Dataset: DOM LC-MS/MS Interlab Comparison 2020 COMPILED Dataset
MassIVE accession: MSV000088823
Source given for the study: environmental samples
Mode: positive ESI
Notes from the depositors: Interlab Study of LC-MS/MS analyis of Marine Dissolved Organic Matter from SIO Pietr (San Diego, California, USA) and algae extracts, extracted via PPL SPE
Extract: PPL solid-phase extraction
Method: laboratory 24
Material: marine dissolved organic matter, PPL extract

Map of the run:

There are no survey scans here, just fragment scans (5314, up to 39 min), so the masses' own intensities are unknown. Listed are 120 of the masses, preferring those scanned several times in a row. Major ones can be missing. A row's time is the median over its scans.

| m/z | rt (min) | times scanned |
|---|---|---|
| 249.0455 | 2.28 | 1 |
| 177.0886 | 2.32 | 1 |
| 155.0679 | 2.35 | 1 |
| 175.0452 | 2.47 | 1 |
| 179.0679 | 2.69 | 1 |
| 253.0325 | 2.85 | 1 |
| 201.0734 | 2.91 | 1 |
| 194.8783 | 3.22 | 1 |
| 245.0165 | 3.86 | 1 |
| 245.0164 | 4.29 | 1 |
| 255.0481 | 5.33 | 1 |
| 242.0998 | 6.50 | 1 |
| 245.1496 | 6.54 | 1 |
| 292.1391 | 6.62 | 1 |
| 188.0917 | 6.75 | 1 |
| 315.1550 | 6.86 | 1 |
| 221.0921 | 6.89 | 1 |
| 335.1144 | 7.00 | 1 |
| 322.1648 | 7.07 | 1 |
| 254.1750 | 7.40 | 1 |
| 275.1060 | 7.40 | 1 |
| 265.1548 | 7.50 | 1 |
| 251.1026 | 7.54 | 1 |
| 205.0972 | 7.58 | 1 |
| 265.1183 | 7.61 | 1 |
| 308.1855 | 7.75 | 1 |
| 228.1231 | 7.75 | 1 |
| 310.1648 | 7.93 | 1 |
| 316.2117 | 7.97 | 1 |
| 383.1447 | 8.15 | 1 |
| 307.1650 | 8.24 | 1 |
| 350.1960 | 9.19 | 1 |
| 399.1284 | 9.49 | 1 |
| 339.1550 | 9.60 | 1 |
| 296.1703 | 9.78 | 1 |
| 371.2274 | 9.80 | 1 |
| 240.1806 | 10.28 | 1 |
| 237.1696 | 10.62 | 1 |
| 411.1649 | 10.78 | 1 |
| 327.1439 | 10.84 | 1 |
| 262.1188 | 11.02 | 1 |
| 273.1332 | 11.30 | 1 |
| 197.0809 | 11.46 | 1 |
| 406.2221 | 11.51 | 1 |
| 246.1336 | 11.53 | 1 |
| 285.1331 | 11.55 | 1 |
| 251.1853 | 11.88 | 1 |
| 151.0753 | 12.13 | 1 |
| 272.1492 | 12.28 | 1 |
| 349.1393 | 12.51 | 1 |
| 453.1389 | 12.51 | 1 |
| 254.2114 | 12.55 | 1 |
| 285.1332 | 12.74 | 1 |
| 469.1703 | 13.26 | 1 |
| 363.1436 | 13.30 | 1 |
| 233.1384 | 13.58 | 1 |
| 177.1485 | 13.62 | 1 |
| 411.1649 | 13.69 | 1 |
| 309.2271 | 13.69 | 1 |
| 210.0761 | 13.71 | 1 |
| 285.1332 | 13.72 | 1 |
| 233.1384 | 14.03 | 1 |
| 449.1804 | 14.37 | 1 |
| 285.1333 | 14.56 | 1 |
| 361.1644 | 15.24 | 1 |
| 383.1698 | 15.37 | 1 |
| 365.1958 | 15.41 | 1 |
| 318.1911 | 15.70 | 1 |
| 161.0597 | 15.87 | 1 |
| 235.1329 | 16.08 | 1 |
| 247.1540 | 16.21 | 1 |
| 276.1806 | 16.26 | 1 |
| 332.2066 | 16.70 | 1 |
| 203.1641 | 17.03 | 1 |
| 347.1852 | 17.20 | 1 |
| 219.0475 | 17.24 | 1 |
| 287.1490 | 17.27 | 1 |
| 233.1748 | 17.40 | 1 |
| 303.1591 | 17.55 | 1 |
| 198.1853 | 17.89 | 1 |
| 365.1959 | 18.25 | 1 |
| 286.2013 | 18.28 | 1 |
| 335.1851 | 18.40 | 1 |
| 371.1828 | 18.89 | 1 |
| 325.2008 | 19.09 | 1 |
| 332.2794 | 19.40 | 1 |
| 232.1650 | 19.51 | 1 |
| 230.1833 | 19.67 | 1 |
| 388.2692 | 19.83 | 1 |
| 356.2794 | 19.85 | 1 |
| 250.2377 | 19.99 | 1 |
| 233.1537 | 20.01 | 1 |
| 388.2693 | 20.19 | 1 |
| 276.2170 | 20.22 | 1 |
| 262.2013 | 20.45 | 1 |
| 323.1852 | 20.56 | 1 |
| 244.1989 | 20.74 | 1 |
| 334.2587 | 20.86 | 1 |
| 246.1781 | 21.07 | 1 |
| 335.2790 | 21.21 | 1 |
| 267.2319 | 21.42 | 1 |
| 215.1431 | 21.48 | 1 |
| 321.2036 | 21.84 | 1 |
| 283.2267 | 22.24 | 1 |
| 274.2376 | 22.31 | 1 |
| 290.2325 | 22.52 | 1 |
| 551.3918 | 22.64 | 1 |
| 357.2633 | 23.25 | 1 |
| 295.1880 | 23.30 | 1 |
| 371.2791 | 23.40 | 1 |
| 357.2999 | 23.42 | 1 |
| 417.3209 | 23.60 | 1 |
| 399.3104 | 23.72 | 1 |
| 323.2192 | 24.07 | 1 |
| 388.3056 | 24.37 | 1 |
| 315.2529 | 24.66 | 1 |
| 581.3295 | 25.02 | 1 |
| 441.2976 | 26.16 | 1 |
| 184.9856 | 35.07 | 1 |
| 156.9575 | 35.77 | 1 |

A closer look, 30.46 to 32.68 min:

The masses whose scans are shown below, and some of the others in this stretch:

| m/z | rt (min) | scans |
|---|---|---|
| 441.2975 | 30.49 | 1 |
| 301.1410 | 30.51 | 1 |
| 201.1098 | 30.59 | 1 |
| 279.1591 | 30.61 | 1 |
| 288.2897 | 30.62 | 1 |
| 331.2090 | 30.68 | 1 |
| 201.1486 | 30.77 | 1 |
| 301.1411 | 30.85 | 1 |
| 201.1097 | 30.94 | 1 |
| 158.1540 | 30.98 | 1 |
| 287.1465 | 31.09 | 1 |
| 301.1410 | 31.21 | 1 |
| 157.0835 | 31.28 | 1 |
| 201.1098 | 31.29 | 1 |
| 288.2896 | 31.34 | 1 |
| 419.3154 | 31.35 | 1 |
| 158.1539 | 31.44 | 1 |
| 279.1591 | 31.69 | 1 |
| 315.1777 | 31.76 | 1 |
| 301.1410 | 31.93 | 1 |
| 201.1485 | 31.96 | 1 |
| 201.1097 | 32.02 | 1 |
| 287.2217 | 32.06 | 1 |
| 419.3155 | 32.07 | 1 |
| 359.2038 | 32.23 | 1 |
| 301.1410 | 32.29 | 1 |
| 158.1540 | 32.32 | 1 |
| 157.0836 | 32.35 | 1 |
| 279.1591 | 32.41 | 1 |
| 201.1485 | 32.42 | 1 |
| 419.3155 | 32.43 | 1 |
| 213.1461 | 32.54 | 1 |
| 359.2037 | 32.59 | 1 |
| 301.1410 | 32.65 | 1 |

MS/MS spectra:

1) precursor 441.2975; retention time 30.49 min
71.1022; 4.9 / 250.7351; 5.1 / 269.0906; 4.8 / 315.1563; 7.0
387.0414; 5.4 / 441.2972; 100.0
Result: Ion formula C26H42NaO4+; adduct and structure open. This ion alone may not settle the call.

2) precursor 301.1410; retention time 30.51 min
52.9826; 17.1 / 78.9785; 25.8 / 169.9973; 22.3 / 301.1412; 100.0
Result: C16H22NaO4+; most likely C16H22O4 as [M+Na]+. No structure assigned. Likely class: Benzene and substituted derivatives. This ion alone may not settle the call.
Peak assignments:
- 301.1412: C16H22NaO4+ precursor
- 78.9785: C2NaO2+

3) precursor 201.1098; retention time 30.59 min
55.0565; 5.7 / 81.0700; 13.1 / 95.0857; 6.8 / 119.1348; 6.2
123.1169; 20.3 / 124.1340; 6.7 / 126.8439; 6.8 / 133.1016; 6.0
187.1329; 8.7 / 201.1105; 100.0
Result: Ion formula probably C8H18NaO4+. The call may need more than this one scan.

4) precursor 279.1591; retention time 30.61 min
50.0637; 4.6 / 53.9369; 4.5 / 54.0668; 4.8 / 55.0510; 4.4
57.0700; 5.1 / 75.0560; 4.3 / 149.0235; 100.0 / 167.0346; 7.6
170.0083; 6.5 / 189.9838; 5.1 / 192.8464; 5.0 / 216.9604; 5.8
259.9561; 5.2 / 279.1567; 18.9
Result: C16H23O4+; most likely C16H22O4 as [M+H]+. No structure assigned. Likely class: Benzene and substituted derivatives.
Peak assignments:
- 279.1567: C16H23O4+ precursor
- 167.0346: C8H7O4+
- 149.0235: C8H5O3+
- 57.0700: C4H9+
Ranked candidates for C16H22O4 [M+H]+:
- Dibutyl phthalate, CCCCOC(=O)c1ccccc1C(=O)OCCCC: 17%
- Diisobutyl phthalate, CC(C)COC(=O)c1ccccc1C(=O)OCC(C)C: 13%
- Octyl hydrogen phthalate, CCCCCCCCOC(=O)c1ccccc1C(=O)O: 10%
- something else: 60%

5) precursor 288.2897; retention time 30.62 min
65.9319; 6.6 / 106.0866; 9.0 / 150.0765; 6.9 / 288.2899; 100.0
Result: Ion formula C17H38NO2+; adduct and structure open.

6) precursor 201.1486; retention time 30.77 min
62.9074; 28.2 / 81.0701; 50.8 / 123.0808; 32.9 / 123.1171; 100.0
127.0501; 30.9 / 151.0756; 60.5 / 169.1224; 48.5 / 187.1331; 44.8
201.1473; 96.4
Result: C11H21O3+; most likely C11H20O3 as [M+H]+. No structure assigned.
Peak assignments:
- 201.1473: C11H21O3+ precursor
- 187.1331: C10H19O3+
- 169.1224: C10H17O2+
- 123.1171: C9H15+
- 123.0808: C8H11O+
- 81.0701: C6H9+

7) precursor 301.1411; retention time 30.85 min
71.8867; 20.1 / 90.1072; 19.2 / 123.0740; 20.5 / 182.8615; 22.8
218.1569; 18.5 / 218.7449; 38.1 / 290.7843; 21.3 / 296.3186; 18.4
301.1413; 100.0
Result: Ion formula C16H22NaO4+; adduct and structure open. This ion alone may not settle the call.

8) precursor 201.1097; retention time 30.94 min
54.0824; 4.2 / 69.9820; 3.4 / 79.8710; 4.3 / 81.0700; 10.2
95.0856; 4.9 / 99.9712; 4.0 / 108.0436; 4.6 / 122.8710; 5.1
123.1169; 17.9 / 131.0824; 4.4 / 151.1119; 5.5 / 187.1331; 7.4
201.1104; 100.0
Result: Ion formula probably C8H18NaO4+. The call may need more than this one scan.

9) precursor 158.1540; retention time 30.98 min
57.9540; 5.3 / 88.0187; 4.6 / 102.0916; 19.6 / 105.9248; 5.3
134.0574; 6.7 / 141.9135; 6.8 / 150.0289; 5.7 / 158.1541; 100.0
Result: C9H20NO+; most likely C9H19NO as [M+H]+. No structure assigned.

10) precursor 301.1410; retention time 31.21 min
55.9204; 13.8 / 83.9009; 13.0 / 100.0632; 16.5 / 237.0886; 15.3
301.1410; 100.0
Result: Ion formula C16H22NaO4+; adduct and structure open. This ion alone may not settle the call.

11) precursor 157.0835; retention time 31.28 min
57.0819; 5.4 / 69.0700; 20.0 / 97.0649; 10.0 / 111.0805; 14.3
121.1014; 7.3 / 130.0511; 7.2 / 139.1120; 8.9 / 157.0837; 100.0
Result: Ion formula probably C6H14NaO3+. The call may need more than this one scan.

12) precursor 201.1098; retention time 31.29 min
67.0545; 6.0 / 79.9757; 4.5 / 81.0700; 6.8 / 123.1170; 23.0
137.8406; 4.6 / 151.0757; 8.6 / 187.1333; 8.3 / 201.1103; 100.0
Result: Ion formula probably C8H18NaO4+. The call may need more than this one scan.

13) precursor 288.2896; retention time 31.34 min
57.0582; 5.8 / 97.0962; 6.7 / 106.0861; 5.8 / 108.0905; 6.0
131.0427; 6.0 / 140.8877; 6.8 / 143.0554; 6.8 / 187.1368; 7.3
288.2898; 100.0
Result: Ion formula probably C17H38NO2+.

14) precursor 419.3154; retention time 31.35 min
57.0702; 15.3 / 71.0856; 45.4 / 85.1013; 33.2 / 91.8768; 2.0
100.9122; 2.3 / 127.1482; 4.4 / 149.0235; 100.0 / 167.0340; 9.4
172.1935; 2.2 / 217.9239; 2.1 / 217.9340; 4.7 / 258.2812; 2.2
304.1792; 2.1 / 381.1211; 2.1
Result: Ranked ion formulas (unconfirmed): C26H43O4+ 0.81. The first would be C26H42O4 as [M+H]+. Under C26H43O4+: assigned ions: 167.0340 C8H7O4+, 149.0235 C8H5O3+, 127.1482 C9H19+, 85.1013 C6H13+, 71.0856 C5H11+, 57.0702 C4H9+. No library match. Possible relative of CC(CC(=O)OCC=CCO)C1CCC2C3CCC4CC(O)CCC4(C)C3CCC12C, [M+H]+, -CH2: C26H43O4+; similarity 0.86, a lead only.

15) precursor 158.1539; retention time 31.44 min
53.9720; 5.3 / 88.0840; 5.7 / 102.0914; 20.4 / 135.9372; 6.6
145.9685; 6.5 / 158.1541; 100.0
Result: C9H20NO+; most likely C9H19NO as [M+H]+. No structure assigned.

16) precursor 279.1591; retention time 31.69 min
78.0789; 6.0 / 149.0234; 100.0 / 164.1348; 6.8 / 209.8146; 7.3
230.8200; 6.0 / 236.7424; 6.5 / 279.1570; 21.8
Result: C16H23O4+; most likely C16H22O4 as [M+H]+. No structure assigned.
Peak assignments:
- 279.1570: C16H23O4+ precursor
- 149.0234: C8H5O3+
Ranked candidates for C16H22O4 [M+H]+:
- Dibutyl phthalate, CCCCOC(=O)c1ccccc1C(=O)OCCCC: 15%
- Octyl hydrogen phthalate, CCCCCCCCOC(=O)c1ccccc1C(=O)O: 6%
- Diisobutyl phthalate, CC(C)COC(=O)c1ccccc1C(=O)OCC(C)C: 5%
- something else: 74%

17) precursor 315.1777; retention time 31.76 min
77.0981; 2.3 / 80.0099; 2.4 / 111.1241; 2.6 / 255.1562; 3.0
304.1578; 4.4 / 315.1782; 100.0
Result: Ion formula probably C14H28NaO6+.

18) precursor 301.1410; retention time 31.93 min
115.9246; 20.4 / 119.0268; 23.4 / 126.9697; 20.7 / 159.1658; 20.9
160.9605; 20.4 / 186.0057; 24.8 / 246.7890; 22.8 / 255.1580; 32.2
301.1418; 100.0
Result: Ion formula C16H22NaO4+; adduct and structure open. This ion alone may not settle the call.

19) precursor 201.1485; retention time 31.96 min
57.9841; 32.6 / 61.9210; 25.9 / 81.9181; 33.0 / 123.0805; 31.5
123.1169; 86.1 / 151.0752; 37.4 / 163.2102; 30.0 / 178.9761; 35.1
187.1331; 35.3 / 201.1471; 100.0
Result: Ion formula C11H21O3+; adduct and structure open. A better scan would help confirm this.

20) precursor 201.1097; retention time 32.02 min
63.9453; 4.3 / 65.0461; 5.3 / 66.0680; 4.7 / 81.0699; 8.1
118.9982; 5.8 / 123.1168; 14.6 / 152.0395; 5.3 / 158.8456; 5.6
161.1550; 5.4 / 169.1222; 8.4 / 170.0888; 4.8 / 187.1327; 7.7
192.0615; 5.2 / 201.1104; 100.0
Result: Ion formula probably C8H18NaO4+. The call may need more than this one scan.

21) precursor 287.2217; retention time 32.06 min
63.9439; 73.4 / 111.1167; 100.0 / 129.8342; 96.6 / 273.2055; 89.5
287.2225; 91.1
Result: C16H31O4+; most likely C16H30O4 as [M+H]+. No structure assigned.
Peak assignments:
- 287.2225: C16H31O4+ precursor
- 273.2055: C15H29O4+
- 111.1167: C8H15+
Ranked candidates for C16H30O4 [M+H]+:
- 2,2,4-Trimethyl-1,3-pentadienol diisobutyrate, CC(C)C(=O)OCC(C)(C)C(OC(=O)C(C)C)C(C)C: 26%
- 2,4,4-trimethylpentane-1,3-diyl bis(2-methylpropanoate), CC(C)C(=O)OCC(C)C(OC(=O)C(C)C)C(C)(C)C: 4%
- something else: 70%

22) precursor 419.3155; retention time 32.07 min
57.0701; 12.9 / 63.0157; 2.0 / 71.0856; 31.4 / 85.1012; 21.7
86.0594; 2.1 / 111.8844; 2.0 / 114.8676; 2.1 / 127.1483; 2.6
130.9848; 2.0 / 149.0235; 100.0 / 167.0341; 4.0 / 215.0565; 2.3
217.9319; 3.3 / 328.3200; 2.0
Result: Ranked ion formulas (unconfirmed): C26H43O4+ 0.84. The first would be C26H42O4 as [M+H]+. Under C26H43O4+: fragments: 149.0235 C8H5O3+, 85.1012 C6H13+, 71.0856 C5H11+, 57.0701 C4H9+. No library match. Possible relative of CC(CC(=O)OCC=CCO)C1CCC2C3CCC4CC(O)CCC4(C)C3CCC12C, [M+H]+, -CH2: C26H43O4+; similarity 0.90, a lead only.

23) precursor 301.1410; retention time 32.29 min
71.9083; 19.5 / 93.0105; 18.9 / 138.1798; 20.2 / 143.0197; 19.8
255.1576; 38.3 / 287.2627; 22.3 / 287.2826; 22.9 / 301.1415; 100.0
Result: Ion formula C16H22NaO4+; adduct and structure open. This ion alone may not settle the call.

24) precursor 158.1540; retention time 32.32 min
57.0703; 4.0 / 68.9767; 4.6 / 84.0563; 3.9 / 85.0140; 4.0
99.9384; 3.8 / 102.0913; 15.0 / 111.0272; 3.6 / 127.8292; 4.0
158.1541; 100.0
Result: C9H20NO+; most likely C9H19NO as [M+H]+. No structure assigned.
Peak assignments:
- 158.1541: C9H20NO+ precursor
- 102.0913: C5H12NO+
- 57.0703: C4H9+
Ranked candidates for C9H19NO [M+H]+:
- N,N-dibutylformamide, CCCCN(C=O)CCCC: 23%
- N-tert-butyl-2,2-dimethylpropanamide, CC(C)(C)NC(=O)C(C)(C)C: 4%
- something else: 73%

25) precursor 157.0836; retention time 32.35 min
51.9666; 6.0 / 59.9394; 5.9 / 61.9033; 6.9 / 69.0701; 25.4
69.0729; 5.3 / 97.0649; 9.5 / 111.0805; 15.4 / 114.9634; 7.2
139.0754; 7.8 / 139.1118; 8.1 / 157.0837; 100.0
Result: Ion formula probably C6H14NaO3+. A better scan would help confirm this.

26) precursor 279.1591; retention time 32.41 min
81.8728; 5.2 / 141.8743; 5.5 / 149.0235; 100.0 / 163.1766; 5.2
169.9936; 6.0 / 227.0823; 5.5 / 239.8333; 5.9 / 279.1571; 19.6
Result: C16H23O4+; most likely C16H22O4 as [M+H]+. No structure assigned. Likely class: Benzene and substituted derivatives.
Peak assignments:
- 279.1571: C16H23O4+ precursor
- 149.0235: C8H5O3+
Ranked candidates for C16H22O4 [M+H]+:
- Dibutyl phthalate, CCCCOC(=O)c1ccccc1C(=O)OCCCC: 13%
- Octyl hydrogen phthalate, CCCCCCCCOC(=O)c1ccccc1C(=O)O: 5%
- Diisobutyl phthalate, CC(C)COC(=O)c1ccccc1C(=O)OCC(C)C: 5%
- something else: 77%

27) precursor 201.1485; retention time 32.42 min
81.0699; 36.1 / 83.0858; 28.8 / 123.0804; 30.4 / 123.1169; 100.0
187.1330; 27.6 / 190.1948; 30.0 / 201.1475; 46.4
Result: C11H21O3+; most likely C11H20O3 as [M+H]+. No structure assigned.
Peak assignments:
- 201.1475: C11H21O3+ precursor
- 187.1330: C10H19O3+
- 123.1169: C9H15+
- 123.0804: C8H11O+
- 83.0858: C6H11+
- 81.0699: C6H9+

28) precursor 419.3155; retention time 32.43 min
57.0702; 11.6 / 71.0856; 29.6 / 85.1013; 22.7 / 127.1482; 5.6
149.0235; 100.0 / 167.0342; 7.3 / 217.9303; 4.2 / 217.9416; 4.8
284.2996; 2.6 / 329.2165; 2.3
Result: Ranked ion formulas (unconfirmed): C26H43O4+ 0.89. Under C26H43O4+: assigned product ions: 167.0342 C8H7O4+, 149.0235 C8H5O3+, 127.1482 C9H19+, 85.1013 C6H13+, 71.0856 C5H11+, 57.0702 C4H9+. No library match. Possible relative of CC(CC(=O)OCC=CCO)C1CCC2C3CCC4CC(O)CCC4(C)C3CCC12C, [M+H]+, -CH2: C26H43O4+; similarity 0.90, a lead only.

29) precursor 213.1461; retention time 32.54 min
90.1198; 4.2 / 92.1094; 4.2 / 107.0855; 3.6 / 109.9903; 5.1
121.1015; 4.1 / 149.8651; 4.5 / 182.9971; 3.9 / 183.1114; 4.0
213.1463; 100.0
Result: Ion formula C10H22NaO3+; adduct and structure open. This ion alone may not settle the call.

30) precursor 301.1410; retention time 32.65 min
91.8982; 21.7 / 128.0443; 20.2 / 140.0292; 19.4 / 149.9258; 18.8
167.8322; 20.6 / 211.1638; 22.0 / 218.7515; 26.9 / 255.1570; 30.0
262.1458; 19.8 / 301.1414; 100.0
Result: Ion formula C16H22NaO4+; adduct and structure open. This ion alone may not settle the call.

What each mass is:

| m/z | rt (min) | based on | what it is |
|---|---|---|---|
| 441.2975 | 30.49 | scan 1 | probably C26H42NaO4+ |
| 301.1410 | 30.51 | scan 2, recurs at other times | probably C16H22O4 [M+Na]+ (perhaps background, or a peak's tail) |
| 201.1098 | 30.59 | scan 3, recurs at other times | tentatively C8H18NaO4+ (perhaps background, or a peak's tail) |
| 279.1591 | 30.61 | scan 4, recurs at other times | probably C16H22O4 [M+H]+ (perhaps background, or a peak's tail) |
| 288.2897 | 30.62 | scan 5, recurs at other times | probably C17H38NO2+ (perhaps background, or a peak's tail) |
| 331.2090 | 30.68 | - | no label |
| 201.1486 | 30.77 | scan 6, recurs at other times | probably C11H20O3 [M+H]+ (perhaps background, or a peak's tail) |
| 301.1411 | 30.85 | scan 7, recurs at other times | probably C16H22NaO4+ (perhaps background, or a peak's tail) |
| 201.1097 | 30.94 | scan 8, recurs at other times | tentatively C8H18NaO4+ (perhaps background, or a peak's tail) |
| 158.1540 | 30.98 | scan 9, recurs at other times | probably C9H19NO [M+H]+ (perhaps background, or a peak's tail) |
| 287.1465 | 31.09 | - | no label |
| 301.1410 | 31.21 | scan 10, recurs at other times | probably C16H22NaO4+ (perhaps background, or a peak's tail) |
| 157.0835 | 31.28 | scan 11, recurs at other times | tentatively C6H14NaO3+ (perhaps background, or a peak's tail) |
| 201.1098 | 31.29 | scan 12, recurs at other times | tentatively C8H18NaO4+ (perhaps background, or a peak's tail) |
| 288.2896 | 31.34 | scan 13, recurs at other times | tentatively C17H38NO2+ (perhaps background, or a peak's tail) |
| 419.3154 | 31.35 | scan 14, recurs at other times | no label (perhaps background, or a peak's tail) |
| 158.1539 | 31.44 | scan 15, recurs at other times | probably C9H19NO [M+H]+ (perhaps background, or a peak's tail) |
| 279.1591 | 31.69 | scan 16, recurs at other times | probably C16H22O4 [M+H]+ (perhaps background, or a peak's tail) |
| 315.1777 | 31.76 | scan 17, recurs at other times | tentatively C14H28NaO6+ (perhaps background, or a peak's tail) |
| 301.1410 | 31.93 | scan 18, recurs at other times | probably C16H22NaO4+ (perhaps background, or a peak's tail) |
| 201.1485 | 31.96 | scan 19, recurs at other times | probably C11H21O3+ (perhaps background, or a peak's tail) |
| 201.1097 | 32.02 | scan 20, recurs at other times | tentatively C8H18NaO4+ (perhaps background, or a peak's tail) |
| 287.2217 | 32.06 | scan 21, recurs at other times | probably C16H30O4 [M+H]+ (perhaps background, or a peak's tail) |
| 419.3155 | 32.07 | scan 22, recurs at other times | no label (perhaps background, or a peak's tail) |
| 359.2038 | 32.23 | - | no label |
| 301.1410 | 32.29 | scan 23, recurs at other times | probably C16H22NaO4+ (perhaps background, or a peak's tail) |
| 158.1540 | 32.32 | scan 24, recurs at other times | probably C9H19NO [M+H]+ (perhaps background, or a peak's tail) |
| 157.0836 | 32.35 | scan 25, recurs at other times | tentatively C6H14NaO3+ (perhaps background, or a peak's tail) |
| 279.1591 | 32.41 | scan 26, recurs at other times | probably C16H22O4 [M+H]+ (perhaps background, or a peak's tail) |
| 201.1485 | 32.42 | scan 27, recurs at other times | probably C11H20O3 [M+H]+ (perhaps background, or a peak's tail) |
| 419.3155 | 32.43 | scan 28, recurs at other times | no label (perhaps background, or a peak's tail) |
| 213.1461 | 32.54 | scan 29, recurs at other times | probably C10H22NaO3+ (perhaps background, or a peak's tail) |
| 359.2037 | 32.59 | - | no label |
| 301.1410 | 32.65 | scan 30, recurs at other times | probably C16H22NaO4+ (perhaps background, or a peak's tail) |